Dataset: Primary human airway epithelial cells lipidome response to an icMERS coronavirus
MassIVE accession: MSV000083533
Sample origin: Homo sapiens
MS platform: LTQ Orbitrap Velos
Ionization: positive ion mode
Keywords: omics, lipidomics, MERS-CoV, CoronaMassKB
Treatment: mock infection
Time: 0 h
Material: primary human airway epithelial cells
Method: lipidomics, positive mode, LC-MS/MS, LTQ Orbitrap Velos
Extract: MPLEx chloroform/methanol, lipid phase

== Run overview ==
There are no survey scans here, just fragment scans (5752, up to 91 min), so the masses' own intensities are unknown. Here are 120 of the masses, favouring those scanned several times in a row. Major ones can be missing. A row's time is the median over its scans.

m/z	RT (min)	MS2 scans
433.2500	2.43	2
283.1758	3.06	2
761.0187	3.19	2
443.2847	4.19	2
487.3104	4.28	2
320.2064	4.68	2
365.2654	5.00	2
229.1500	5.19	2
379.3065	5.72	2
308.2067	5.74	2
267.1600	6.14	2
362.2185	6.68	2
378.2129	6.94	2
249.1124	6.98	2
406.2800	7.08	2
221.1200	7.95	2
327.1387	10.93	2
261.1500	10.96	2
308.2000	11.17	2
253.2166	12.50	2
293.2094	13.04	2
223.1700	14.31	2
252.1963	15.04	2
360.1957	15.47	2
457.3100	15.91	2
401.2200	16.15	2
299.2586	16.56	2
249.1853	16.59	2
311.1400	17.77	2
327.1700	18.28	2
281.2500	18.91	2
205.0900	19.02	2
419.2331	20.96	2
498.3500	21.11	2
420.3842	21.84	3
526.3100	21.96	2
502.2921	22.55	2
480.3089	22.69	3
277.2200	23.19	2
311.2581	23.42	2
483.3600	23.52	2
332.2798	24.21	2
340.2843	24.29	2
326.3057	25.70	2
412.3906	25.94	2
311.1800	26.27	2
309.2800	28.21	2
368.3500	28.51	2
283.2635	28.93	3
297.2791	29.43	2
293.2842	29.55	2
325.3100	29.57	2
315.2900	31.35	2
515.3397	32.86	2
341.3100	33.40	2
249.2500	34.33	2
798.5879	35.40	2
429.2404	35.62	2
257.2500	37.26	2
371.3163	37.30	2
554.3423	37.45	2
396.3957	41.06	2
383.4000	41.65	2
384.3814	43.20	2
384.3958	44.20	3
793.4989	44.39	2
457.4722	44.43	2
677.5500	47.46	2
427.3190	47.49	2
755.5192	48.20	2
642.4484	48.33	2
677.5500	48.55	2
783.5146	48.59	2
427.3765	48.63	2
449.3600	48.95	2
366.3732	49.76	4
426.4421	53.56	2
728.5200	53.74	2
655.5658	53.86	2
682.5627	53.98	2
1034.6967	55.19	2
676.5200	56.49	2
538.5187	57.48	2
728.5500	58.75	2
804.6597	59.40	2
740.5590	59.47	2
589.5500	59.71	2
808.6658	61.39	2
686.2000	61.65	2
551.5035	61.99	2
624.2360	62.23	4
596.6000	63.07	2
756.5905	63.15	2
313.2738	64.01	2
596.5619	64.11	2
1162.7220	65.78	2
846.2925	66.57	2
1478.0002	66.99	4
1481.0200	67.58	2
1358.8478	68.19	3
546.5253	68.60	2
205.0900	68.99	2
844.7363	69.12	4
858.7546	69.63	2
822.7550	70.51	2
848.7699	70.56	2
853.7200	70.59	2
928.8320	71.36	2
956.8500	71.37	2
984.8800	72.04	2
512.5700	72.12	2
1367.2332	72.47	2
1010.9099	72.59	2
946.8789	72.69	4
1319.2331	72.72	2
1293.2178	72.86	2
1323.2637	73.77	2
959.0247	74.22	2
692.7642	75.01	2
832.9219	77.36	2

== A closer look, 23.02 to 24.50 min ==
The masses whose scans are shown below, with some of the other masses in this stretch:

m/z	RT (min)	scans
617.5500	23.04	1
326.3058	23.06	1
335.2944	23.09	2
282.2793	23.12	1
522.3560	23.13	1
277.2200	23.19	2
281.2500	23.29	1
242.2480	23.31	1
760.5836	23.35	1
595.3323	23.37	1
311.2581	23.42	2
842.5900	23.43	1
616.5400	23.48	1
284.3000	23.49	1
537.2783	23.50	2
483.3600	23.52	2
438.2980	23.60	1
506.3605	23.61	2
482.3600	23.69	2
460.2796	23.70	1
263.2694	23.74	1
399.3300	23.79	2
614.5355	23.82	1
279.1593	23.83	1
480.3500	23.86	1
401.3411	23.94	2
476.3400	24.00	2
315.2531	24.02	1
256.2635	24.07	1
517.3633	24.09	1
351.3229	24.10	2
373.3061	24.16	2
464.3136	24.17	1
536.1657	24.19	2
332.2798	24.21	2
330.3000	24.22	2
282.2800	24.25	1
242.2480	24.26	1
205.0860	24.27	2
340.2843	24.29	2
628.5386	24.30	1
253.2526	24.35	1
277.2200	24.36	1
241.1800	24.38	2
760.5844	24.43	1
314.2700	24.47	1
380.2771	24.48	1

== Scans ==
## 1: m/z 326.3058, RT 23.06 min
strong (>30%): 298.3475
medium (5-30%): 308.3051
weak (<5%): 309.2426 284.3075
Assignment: Tentative composition C20H40NO2+. Much of the strong signal is not assigned to this ion.

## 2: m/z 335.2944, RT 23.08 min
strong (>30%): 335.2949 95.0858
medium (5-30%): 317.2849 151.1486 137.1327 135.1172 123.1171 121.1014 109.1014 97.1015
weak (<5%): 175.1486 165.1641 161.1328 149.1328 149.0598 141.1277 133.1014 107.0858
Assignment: Ion C22H39O2+, likely [M+H]+ of C22H38O2; structure open.
Assigned peaks: 95.0858 = C7H11+; 97.1015 = C7H13+; 107.0858 = C8H11+; 109.1014 = C8H13+; 121.1014 = C9H13+; 123.1171 = C9H15+; 133.1014 = C10H13+; 135.1172 = C10H15+; 137.1327 = C10H17+; 141.1277 = C9H17O+; 149.1328 = C11H17+; 151.1486 = C11H19+; 161.1328 = C12H17+; 165.1641 = C12H21+; 175.1486 = C13H19+; 317.2849 = C22H37O+ (H2O lost); 335.2949 = C22H39O2+ precursor

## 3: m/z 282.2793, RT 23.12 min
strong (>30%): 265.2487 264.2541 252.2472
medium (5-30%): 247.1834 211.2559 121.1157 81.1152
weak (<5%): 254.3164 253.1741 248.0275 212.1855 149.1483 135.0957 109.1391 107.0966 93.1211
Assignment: Tentative composition C18H36NO+.

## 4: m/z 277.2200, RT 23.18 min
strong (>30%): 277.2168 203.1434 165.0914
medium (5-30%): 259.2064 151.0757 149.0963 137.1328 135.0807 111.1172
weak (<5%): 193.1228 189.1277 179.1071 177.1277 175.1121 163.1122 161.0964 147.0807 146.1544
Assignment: Not annotated.

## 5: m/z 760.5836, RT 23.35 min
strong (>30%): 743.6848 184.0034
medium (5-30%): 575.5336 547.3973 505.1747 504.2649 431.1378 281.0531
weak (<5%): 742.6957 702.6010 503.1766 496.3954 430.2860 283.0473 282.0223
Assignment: Tentative composition C42H83NO8P+.

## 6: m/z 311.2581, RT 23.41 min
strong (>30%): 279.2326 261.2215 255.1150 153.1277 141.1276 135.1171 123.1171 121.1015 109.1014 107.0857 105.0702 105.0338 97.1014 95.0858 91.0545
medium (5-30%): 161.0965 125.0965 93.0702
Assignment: The ion is C19H35O3+.
Assigned peaks: 91.0545 = C7H7+; 93.0702 = C7H9+; 95.0858 = C7H11+; 97.1014 = C7H13+; 105.0338 = C7H5O+; 105.0702 = C8H9+; 107.0857 = C8H11+; 109.1014 = C8H13+; 121.1015 = C9H13+; 123.1171 = C9H15+; 125.0965 = C8H13O+; 135.1171 = C10H15+; 141.1276 = C9H17O+; 153.1277 = C10H17O+; 161.0965 = C11H13O+; 261.2215 = C18H29O+; 279.2326 = C18H31O2+ (CH4O lost)

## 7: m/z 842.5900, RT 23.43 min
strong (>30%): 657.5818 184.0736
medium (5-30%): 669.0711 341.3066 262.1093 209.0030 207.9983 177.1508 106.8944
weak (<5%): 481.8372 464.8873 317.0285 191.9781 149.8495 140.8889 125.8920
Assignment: PS 40:3, C46H84NO10P, [M+H]+; phosphatidylserine by its class-specific fragments. Sum composition; the individual chains are not resolved.
Assigned peaks: 262.1093 = C14H16NO4+; 341.3066 = C21H41O3+; 657.5818 = C43H77O4+

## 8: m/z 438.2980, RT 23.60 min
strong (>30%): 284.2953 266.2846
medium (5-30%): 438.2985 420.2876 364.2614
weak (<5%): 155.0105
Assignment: Lipid LPE O-16:1 (C21H44NO6P, [M+H]+), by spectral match.
Assigned peaks: 155.0105 = C3H8O5P+; 266.2846 = C18H36N+; 284.2953 = C18H38NO+; 364.2614 = C18H39NO4P+ (C3H6O2 lost); 420.2876 = C21H43NO5P+ (H2O lost); 438.2985 = C21H45NO6P+ precursor

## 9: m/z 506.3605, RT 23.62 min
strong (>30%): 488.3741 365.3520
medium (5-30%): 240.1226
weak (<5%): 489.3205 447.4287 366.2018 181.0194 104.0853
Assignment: The ion is C26H53NO6P+. This scan alone may not settle the call.

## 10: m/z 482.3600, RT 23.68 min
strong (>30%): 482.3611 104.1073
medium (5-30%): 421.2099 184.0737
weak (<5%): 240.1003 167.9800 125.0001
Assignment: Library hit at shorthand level: LPC O-16:0 | C24H52NO6P | [M+H]+. Could also be PC O-16:0.
Assigned peaks: 104.1073 = C5H14NO+; 125.0001 = C2H6O4P+; 184.0737 = C5H15NO4P+; 240.1003 = C8H19NO5P+; 482.3611 = C24H53NO6P+ precursor

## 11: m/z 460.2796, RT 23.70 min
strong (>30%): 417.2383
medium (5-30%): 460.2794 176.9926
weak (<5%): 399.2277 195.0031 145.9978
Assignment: A weak lead: LPE O-16:1, C21H44NO6P, [M+Na]+.
Assigned peaks: 176.9926 = C3H7NaO5P+; 195.0031 = C3H9NaO6P+; 417.2383 = C19H39NaO6P+ (C2H5N lost); 460.2794 = C21H44NNaO6P+ precursor

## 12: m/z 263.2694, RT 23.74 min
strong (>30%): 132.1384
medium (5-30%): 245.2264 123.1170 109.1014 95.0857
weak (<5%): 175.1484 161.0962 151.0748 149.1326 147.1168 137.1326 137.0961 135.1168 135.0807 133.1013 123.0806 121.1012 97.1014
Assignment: Tentative composition C14H35N2O2+. The call may need more than this one scan.
Assigned peaks: 95.0857 = C7H11+; 97.1014 = C7H13+; 109.1014 = C8H13+; 123.1170 = C9H15+; 132.1384 = C7H18NO+

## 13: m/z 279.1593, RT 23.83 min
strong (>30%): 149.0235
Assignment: Ion C16H23O4+, likely [M+H]+ of C16H22O4; structure open.
Assigned peaks: 149.0235 = C8H5O3+

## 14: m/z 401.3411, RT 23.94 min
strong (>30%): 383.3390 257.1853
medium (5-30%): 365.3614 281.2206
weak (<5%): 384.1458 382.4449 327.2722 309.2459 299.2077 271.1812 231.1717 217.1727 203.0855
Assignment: Ion C27H45O2+, likely [M+H]+ of C27H44O2; structure open. Much of the strong signal is not assigned to this ion.

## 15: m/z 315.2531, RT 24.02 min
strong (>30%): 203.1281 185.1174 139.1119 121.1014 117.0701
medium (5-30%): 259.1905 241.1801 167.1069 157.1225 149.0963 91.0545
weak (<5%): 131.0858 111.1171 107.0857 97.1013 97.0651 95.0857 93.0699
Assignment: [M+H]+, C18H34O4, CCCCOC(=O)CCCCCCCCC(=O)OCCCC, Dibutyl sebacate [level 2].
Assigned peaks: 93.0699 = C7H9+; 97.0651 = C6H9O+; 97.1013 = C7H13+; 107.0857 = C8H11+; 111.1171 = C8H15+; 121.1014 = C9H13+; 131.0858 = C10H11+; 139.1119 = C9H15O+; 149.0963 = C10H13O+; 157.1225 = C9H17O2+ (piece *CCCCC(=O)OCCCC); 167.1069 = C10H15O2+; 185.1174 = C10H17O3+; 203.1281 = C10H19O4+; 259.1905 = C14H27O4+ (piece *OC(=O)CCCCCCCCC(=O)OCCCC)

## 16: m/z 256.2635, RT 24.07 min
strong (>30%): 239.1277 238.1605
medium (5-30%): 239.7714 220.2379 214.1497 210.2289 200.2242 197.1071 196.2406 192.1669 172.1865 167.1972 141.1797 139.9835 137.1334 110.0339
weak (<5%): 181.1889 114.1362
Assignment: Tentative composition C16H34NO+.

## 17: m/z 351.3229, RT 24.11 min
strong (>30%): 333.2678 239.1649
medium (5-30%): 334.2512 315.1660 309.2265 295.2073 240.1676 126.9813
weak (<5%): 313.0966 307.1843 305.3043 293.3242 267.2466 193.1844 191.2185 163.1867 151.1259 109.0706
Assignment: Tentative composition C19H39N6+. This scan alone may not settle the call. Much of the strong signal is not assigned to this ion.

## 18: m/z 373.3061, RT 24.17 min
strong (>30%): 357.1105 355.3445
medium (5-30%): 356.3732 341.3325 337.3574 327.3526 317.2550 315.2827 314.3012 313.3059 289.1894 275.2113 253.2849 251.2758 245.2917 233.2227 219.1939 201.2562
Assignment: Tentative composition C20H41N2O4+. This scan alone may not settle the call. Much of the strong signal is not assigned to this ion.

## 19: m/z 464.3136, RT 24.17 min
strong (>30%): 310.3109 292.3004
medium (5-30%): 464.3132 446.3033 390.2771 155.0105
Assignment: [M+H]+ of LPE O-18:2, C23H46NO6P.
Assigned peaks: 155.0105 = C3H8O5P+; 292.3004 = C20H38N+; 310.3109 = C20H40NO+; 390.2771 = C20H41NO4P+ (C3H6O2 lost); 446.3033 = C23H45NO5P+ (H2O lost); 464.3132 = C23H47NO6P+ precursor

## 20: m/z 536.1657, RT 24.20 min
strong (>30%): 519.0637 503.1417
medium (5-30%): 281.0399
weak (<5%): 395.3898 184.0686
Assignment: Reads as siloxane background ion. This scan alone may not settle the call.

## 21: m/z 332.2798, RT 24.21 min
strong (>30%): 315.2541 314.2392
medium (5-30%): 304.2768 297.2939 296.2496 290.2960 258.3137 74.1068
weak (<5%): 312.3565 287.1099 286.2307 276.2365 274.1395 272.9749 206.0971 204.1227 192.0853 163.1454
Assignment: Tentative composition C18H38NO4+. Much of the strong signal is not assigned to this ion.

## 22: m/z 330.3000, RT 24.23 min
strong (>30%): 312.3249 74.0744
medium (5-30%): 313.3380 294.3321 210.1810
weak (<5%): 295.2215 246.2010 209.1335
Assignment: Tentative composition C19H40NO3+. Much of the strong signal is not assigned to this ion.

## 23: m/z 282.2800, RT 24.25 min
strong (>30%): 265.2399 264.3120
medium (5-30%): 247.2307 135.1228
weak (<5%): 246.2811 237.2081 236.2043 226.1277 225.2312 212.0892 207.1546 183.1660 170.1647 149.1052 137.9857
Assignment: Tentative composition C18H36NO+. This scan alone may not settle the call.

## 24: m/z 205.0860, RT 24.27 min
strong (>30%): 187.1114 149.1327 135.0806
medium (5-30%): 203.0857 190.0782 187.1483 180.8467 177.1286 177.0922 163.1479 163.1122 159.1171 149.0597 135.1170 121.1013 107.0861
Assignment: The ion is C12H13O3+.

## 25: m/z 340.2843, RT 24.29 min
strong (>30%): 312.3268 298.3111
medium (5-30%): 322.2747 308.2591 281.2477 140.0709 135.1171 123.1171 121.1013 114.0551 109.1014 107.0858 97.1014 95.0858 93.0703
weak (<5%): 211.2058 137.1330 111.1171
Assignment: Ion C20H38NO3+, likely [M+H]+ of C20H37NO3; structure open. Much of the strong signal is not assigned to this ion.

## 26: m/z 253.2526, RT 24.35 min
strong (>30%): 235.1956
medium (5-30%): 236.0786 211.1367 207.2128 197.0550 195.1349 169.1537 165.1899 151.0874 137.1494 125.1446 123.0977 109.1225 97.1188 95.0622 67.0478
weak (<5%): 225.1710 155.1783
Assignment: The ion is C17H33O+. This scan alone may not settle the call. Much of the strong signal is not assigned to this ion.

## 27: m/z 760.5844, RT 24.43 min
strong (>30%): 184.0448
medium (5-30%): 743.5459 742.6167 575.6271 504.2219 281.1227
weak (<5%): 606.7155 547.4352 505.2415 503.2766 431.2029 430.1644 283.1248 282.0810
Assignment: Tentative composition C42H83NO8P+.

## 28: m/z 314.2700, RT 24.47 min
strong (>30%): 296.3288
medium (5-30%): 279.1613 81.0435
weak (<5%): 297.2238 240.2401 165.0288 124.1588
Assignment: Tentative composition C18H36NO3+. This scan alone may not settle the call. Much of the strong signal is not assigned to this ion.

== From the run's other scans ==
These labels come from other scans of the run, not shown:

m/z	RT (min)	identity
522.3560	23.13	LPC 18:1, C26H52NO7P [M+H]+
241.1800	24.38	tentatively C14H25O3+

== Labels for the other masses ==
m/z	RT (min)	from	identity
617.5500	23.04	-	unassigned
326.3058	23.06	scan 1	tentatively C20H40NO2+ (the spectrum may be mixed)
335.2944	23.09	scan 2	probably C22H38O2 [M+H]+
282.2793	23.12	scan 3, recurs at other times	tentatively C18H36NO+ (perhaps background, or a peak's tail)
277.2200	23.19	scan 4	unassigned
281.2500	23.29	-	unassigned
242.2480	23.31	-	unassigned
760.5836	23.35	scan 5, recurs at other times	tentatively C42H83NO8P+ (perhaps background, or a peak's tail)
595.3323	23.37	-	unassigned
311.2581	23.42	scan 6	C19H35O3+
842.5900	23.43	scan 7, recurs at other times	PS 40:3, C46H84NO10P [M+H]+ (perhaps background, or a peak's tail)
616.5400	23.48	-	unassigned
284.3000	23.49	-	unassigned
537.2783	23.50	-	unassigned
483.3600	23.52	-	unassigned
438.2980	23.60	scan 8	putatively LPE O-16:1, C21H44NO6P [M+H]+
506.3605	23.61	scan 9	probably C26H53NO6P+
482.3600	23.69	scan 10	putatively LPC O-16:0 or an isomer, C24H52NO6P [M+H]+
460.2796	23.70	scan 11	tentatively LPE O-16:1, C21H44NO6P [M+Na]+
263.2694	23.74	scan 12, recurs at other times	tentatively C14H35N2O2+ (perhaps background, or a peak's tail)
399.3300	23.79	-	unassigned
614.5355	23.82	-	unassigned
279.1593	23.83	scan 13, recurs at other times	probably C16H22O4 [M+H]+ (perhaps background, or a peak's tail)
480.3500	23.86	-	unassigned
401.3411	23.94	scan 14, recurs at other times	probably C27H44O2 [M+H]+ (the spectrum may be mixed) (perhaps background, or a peak's tail)
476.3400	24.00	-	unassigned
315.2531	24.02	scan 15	putatively Dibutyl sebacate, C18H34O4 [M+H]+, usually a lab contaminant
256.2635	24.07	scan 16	tentatively C16H34NO+
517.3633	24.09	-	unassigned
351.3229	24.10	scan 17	tentatively C19H39N6+ (the spectrum may be mixed)
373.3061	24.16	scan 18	tentatively C20H41N2O4+ (the spectrum may be mixed)
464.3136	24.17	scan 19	LPE O-18:2, C23H46NO6P [M+H]+
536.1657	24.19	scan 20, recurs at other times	probably a siloxane background ion (perhaps background, or a peak's tail)
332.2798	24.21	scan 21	tentatively C18H38NO4+ (the spectrum may be mixed)
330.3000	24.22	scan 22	tentatively C19H40NO3+ (the spectrum may be mixed)
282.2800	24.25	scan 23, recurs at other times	tentatively C18H36NO+ (perhaps background, or a peak's tail)
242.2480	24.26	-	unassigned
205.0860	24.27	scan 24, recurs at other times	probably C12H13O3+ (perhaps background, or a peak's tail)
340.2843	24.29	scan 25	probably C20H37NO3 [M+H]+ (the spectrum may be mixed)
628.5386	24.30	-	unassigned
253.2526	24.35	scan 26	probably C17H33O+ (the spectrum may be mixed)
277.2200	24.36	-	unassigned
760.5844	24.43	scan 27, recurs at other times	tentatively C42H83NO8P+ (perhaps background, or a peak's tail)
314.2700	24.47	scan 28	tentatively C18H36NO3+ (the spectrum may be mixed)
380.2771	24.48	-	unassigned